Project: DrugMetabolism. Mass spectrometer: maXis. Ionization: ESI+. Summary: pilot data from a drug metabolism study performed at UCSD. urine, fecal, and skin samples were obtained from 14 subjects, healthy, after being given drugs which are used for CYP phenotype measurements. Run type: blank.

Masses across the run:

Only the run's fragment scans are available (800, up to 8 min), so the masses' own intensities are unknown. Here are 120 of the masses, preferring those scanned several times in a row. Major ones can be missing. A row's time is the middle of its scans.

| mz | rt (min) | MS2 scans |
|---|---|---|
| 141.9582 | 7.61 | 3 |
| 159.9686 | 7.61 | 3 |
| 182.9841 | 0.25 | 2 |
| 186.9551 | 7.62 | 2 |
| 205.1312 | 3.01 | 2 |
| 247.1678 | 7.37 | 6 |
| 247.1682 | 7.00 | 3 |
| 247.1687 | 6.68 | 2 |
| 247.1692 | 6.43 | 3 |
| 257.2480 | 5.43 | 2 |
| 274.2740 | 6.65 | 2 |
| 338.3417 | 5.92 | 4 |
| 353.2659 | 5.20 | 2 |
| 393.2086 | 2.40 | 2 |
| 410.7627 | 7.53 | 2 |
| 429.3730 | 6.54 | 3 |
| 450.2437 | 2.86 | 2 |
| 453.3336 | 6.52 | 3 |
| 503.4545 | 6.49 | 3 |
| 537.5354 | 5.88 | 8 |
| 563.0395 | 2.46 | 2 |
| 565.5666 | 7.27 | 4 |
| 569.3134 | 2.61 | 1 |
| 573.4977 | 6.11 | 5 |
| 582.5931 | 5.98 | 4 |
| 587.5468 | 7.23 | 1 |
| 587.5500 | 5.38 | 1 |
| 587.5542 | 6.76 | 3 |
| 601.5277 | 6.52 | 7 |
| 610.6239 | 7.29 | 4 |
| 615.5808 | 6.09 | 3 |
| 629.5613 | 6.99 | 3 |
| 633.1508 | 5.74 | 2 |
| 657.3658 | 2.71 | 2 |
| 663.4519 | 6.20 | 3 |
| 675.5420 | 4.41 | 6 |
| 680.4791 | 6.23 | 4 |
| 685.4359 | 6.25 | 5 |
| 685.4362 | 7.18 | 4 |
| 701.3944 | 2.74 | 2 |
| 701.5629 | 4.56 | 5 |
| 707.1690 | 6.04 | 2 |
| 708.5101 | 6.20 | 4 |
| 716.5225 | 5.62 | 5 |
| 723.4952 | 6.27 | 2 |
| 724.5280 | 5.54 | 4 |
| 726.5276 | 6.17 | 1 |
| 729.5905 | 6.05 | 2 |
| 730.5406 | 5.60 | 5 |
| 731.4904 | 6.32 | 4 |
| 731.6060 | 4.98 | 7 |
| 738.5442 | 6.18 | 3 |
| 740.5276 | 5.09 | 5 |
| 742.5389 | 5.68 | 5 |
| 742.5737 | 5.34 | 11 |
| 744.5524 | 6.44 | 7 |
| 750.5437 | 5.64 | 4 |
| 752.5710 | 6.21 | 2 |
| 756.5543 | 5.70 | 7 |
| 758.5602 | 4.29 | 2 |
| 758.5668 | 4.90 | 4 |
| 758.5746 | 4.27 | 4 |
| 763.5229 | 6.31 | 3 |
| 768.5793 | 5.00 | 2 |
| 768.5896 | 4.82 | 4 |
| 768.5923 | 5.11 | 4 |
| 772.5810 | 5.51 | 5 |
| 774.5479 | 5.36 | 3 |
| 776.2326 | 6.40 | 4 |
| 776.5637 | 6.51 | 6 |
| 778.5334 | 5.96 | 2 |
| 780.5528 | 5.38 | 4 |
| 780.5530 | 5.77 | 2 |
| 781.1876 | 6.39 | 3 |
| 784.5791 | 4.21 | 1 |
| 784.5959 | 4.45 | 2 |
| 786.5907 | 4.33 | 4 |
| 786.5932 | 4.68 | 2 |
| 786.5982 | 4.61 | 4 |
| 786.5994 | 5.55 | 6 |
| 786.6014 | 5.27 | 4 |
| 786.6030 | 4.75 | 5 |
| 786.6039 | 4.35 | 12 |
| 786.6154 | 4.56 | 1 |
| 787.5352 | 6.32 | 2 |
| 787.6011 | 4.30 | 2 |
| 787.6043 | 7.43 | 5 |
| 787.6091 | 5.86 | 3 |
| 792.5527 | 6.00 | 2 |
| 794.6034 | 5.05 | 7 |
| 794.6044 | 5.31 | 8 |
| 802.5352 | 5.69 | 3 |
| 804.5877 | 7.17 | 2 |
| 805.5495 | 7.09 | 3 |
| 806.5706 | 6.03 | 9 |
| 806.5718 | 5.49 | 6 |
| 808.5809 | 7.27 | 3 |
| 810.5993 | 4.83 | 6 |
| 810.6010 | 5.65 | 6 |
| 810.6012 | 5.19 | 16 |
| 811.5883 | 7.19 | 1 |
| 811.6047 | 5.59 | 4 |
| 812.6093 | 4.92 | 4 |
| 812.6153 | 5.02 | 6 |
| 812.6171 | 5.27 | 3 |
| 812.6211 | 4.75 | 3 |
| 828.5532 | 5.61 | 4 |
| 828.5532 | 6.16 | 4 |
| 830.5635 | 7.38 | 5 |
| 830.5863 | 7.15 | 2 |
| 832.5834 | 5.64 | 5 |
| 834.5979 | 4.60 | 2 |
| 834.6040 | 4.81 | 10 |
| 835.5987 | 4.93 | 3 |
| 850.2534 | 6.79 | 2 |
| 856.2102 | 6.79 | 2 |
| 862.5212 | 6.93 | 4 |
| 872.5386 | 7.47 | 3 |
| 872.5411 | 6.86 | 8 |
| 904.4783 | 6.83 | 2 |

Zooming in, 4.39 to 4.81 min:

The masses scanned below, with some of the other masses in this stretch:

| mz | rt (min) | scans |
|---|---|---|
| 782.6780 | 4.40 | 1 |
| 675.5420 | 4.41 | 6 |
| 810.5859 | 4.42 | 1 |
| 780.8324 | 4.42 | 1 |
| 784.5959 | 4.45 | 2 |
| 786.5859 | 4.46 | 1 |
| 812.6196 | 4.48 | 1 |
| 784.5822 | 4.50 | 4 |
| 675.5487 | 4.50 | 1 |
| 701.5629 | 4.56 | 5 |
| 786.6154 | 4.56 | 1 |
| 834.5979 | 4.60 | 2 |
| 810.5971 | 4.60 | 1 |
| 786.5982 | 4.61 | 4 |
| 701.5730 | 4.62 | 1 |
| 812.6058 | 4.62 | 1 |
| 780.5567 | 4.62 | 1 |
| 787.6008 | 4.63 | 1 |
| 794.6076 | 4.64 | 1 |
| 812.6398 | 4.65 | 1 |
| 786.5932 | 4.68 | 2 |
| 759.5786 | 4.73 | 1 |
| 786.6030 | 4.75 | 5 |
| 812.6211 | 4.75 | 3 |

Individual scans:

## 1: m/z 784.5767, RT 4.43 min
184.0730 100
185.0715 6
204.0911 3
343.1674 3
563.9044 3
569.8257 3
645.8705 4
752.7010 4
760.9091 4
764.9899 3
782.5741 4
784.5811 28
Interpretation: Best ion formula, uncertain: C44H83NO8P+. (p = 0.58)

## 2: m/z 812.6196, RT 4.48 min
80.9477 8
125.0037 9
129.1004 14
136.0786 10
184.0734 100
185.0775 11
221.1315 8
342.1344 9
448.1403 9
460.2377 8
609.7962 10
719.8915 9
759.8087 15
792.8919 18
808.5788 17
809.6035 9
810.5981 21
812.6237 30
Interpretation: Lipid: PC 38:3 (C46H86NO8P, [M+H]+). Sum composition; the individual chains are not resolved.

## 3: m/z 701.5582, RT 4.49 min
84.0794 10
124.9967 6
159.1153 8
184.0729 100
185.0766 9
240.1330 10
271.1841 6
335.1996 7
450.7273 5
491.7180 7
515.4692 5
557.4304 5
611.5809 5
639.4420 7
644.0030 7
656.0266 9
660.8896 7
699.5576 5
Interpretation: Assigned product ions: 240.1330 C9H23NO4P+, 159.1153 C12H15+, 124.9967 C4HN2O3+, 84.0794 C5H10N+. Lipid: SM 34:2;O2 (C39H77N2O6P, [M+H]+). Only the total of carbons and double bonds is known.

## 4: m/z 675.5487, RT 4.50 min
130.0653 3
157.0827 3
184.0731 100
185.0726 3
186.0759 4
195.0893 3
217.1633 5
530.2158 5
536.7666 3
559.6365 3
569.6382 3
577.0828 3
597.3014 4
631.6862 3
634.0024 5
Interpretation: Probably SM 32:1;O2, C37H75N2O6P, as [M+H]+. This scan alone may not settle the call. (p = 0.78)

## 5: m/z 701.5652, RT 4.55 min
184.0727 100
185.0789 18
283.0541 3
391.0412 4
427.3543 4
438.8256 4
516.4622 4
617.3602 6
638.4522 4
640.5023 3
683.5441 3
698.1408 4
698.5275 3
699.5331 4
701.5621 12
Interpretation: C39H78N2O6P+; most likely C39H77N2O6P as [M+H]+. No structure assigned. This scan alone may not settle the call. (p = 0.70)

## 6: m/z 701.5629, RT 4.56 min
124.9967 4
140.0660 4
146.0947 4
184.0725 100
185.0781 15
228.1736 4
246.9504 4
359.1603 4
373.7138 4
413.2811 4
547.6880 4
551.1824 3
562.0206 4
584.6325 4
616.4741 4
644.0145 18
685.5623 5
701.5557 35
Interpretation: Probably SM 34:2;O2, C39H77N2O6P, as [M+H]+. (p = 0.75)

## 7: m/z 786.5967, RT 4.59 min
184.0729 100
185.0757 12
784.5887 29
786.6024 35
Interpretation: Level 3: PC 36:2 | C44H84NO8P | [M+H]+.

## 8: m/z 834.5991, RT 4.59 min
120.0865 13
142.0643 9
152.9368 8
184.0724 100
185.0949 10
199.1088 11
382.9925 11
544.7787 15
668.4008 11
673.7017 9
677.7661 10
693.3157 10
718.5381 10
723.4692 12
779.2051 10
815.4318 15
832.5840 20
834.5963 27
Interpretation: C48H85NO8P+; most likely C48H84NO8P as [M+H]+. No structure assigned. (p = 0.75) Likely class: Glycerophospholipids.

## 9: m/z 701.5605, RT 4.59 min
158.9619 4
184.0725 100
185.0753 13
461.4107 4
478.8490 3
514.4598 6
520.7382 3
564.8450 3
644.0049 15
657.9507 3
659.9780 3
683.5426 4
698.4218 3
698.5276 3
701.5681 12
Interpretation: Fragments are those of a sphingomyelin. Mass fits SM 34:2;O2, C39H77N2O6P, as [M+H]+.

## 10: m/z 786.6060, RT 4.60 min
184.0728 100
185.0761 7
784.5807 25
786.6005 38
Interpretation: The ion is C44H85NO8P+. (p = 1.00) Likely class: Glycerophospholipids.

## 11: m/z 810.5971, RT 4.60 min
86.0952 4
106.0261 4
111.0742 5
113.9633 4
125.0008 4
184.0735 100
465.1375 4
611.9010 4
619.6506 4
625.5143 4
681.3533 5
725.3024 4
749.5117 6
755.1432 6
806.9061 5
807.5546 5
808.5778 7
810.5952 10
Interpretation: Lipid: PC 38:4 (C46H84NO8P, [M+H]+). Only the total of carbons and double bonds is known.

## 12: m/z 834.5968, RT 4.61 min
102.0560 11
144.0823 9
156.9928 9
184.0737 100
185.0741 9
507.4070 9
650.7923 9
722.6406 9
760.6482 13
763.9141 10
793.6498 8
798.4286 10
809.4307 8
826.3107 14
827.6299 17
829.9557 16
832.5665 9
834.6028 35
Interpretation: Fragments are those of a phosphatidylcholine. Mass fits PC 40:6, C48H84NO8P, as [M+H]+.

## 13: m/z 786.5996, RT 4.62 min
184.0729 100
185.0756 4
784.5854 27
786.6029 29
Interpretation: PC 36:2, C44H84NO8P, [M+H]+; phosphatidylcholine by its class-specific fragments. Sum composition; the individual chains are not resolved.

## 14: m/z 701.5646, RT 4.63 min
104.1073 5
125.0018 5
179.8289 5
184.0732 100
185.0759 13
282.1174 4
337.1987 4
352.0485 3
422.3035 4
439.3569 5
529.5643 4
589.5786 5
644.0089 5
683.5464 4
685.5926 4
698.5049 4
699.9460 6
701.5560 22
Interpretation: Peaks explained: 683.5464 C39H76N2O5P+, 529.5643 C38H73+, 104.1073 C5H14NO+. C39H78N2O6P+; most likely C39H77N2O6P as [M+H]+. No structure assigned. (p = 0.92) Likely class: Sphingolipids.

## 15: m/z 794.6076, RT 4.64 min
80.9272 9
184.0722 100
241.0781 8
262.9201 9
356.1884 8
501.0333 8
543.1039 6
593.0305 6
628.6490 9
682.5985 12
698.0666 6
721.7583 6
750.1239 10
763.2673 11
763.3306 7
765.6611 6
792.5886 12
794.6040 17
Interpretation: Level 3: PC O-38:5 | C46H84NO7P | [M+H]+.

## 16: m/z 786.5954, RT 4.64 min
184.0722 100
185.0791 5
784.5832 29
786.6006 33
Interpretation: Level 3: PC 36:2 | C44H84NO8P | [M+H]+.

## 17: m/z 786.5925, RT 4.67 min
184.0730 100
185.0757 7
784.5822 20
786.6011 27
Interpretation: The ion is C44H85NO8P+. (p = 0.93) Likely class: Glycerophospholipids. This scan alone may not settle the call.

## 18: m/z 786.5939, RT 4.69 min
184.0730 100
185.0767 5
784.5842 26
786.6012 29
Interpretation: The ion is C44H85NO8P+. (p = 0.95) Likely class: Glycerophospholipids. This scan alone may not settle the call.

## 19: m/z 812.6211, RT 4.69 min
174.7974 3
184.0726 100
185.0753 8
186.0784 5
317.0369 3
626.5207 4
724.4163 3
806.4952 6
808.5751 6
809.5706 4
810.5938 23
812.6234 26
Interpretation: C46H87NO8P+; most likely C46H86NO8P as [M+H]+. No structure assigned. This scan alone may not settle the call. (p = 0.87)

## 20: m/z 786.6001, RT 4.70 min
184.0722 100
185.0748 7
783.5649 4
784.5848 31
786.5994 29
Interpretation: Level 3: PC 36:2 | C44H84NO8P | [M+H]+. Sum composition; the individual chains are not resolved.

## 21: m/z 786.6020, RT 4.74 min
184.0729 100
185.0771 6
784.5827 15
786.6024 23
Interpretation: phosphatidylcholine; PC 36:2; C44H84NO8P; [M+H]+. Sum composition; the individual chains are not resolved.

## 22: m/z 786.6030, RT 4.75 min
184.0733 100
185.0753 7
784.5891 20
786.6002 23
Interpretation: Fragments are those of a phosphatidylcholine. Mass fits PC 36:2, C44H84NO8P, as [M+H]+. Only the total of carbons and double bonds is known.

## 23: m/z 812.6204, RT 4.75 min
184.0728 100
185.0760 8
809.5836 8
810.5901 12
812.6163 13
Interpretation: PC 38:3, C46H86NO8P, [M+H]+; phosphatidylcholine by its class-specific fragments.

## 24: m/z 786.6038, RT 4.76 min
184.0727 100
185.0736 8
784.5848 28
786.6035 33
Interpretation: [M+H]+ of PC 36:2, C44H84NO8P (rule-based lipid annotation).

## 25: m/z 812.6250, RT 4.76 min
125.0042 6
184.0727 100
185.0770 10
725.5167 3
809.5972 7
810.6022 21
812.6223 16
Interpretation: C46H87NO8P+; most likely C46H86NO8P as [M+H]+. No structure assigned. (p = 0.85) Likely class: Glycerophospholipids. This scan alone may not settle the call.

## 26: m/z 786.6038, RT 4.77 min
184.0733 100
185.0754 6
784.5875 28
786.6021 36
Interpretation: phosphatidylcholine; PC 36:2; C44H84NO8P; [M+H]+. Only the total of carbons and double bonds is known.

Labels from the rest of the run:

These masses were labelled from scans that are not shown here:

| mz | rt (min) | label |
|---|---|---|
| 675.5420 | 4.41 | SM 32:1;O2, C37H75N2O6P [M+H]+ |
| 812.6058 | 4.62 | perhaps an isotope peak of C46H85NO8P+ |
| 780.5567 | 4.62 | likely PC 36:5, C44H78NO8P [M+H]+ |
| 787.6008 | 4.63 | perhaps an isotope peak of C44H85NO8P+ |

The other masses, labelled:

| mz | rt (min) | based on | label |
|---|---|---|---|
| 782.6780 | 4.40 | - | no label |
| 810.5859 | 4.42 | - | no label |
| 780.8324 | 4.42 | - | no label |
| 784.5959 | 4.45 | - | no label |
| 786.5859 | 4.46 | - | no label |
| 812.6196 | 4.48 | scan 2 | PC 38:3, C46H86NO8P [M+H]+ |
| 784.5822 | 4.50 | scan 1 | tentatively C44H83NO8P+ |
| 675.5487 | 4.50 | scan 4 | likely SM 32:1;O2, C37H75N2O6P [M+H]+ |
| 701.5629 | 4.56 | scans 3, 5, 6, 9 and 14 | SM 34:2;O2, C39H77N2O6P [M+H]+ |
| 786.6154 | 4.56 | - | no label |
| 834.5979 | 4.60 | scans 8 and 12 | PC 40:6, C48H84NO8P [M+H]+ |
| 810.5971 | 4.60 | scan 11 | PC 38:4, C46H84NO8P [M+H]+ |
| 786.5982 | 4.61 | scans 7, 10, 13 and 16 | PC 36:2, C44H84NO8P [M+H]+ |
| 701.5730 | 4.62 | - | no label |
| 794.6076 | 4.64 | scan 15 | PC O-38:5, C46H84NO7P [M+H]+ |
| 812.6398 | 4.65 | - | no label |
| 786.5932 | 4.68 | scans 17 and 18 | probably C44H85NO8P+ |
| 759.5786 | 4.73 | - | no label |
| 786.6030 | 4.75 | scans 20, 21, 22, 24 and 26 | PC 36:2, C44H84NO8P [M+H]+ |
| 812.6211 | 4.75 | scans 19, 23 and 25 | PC 38:3, C46H86NO8P [M+H]+ |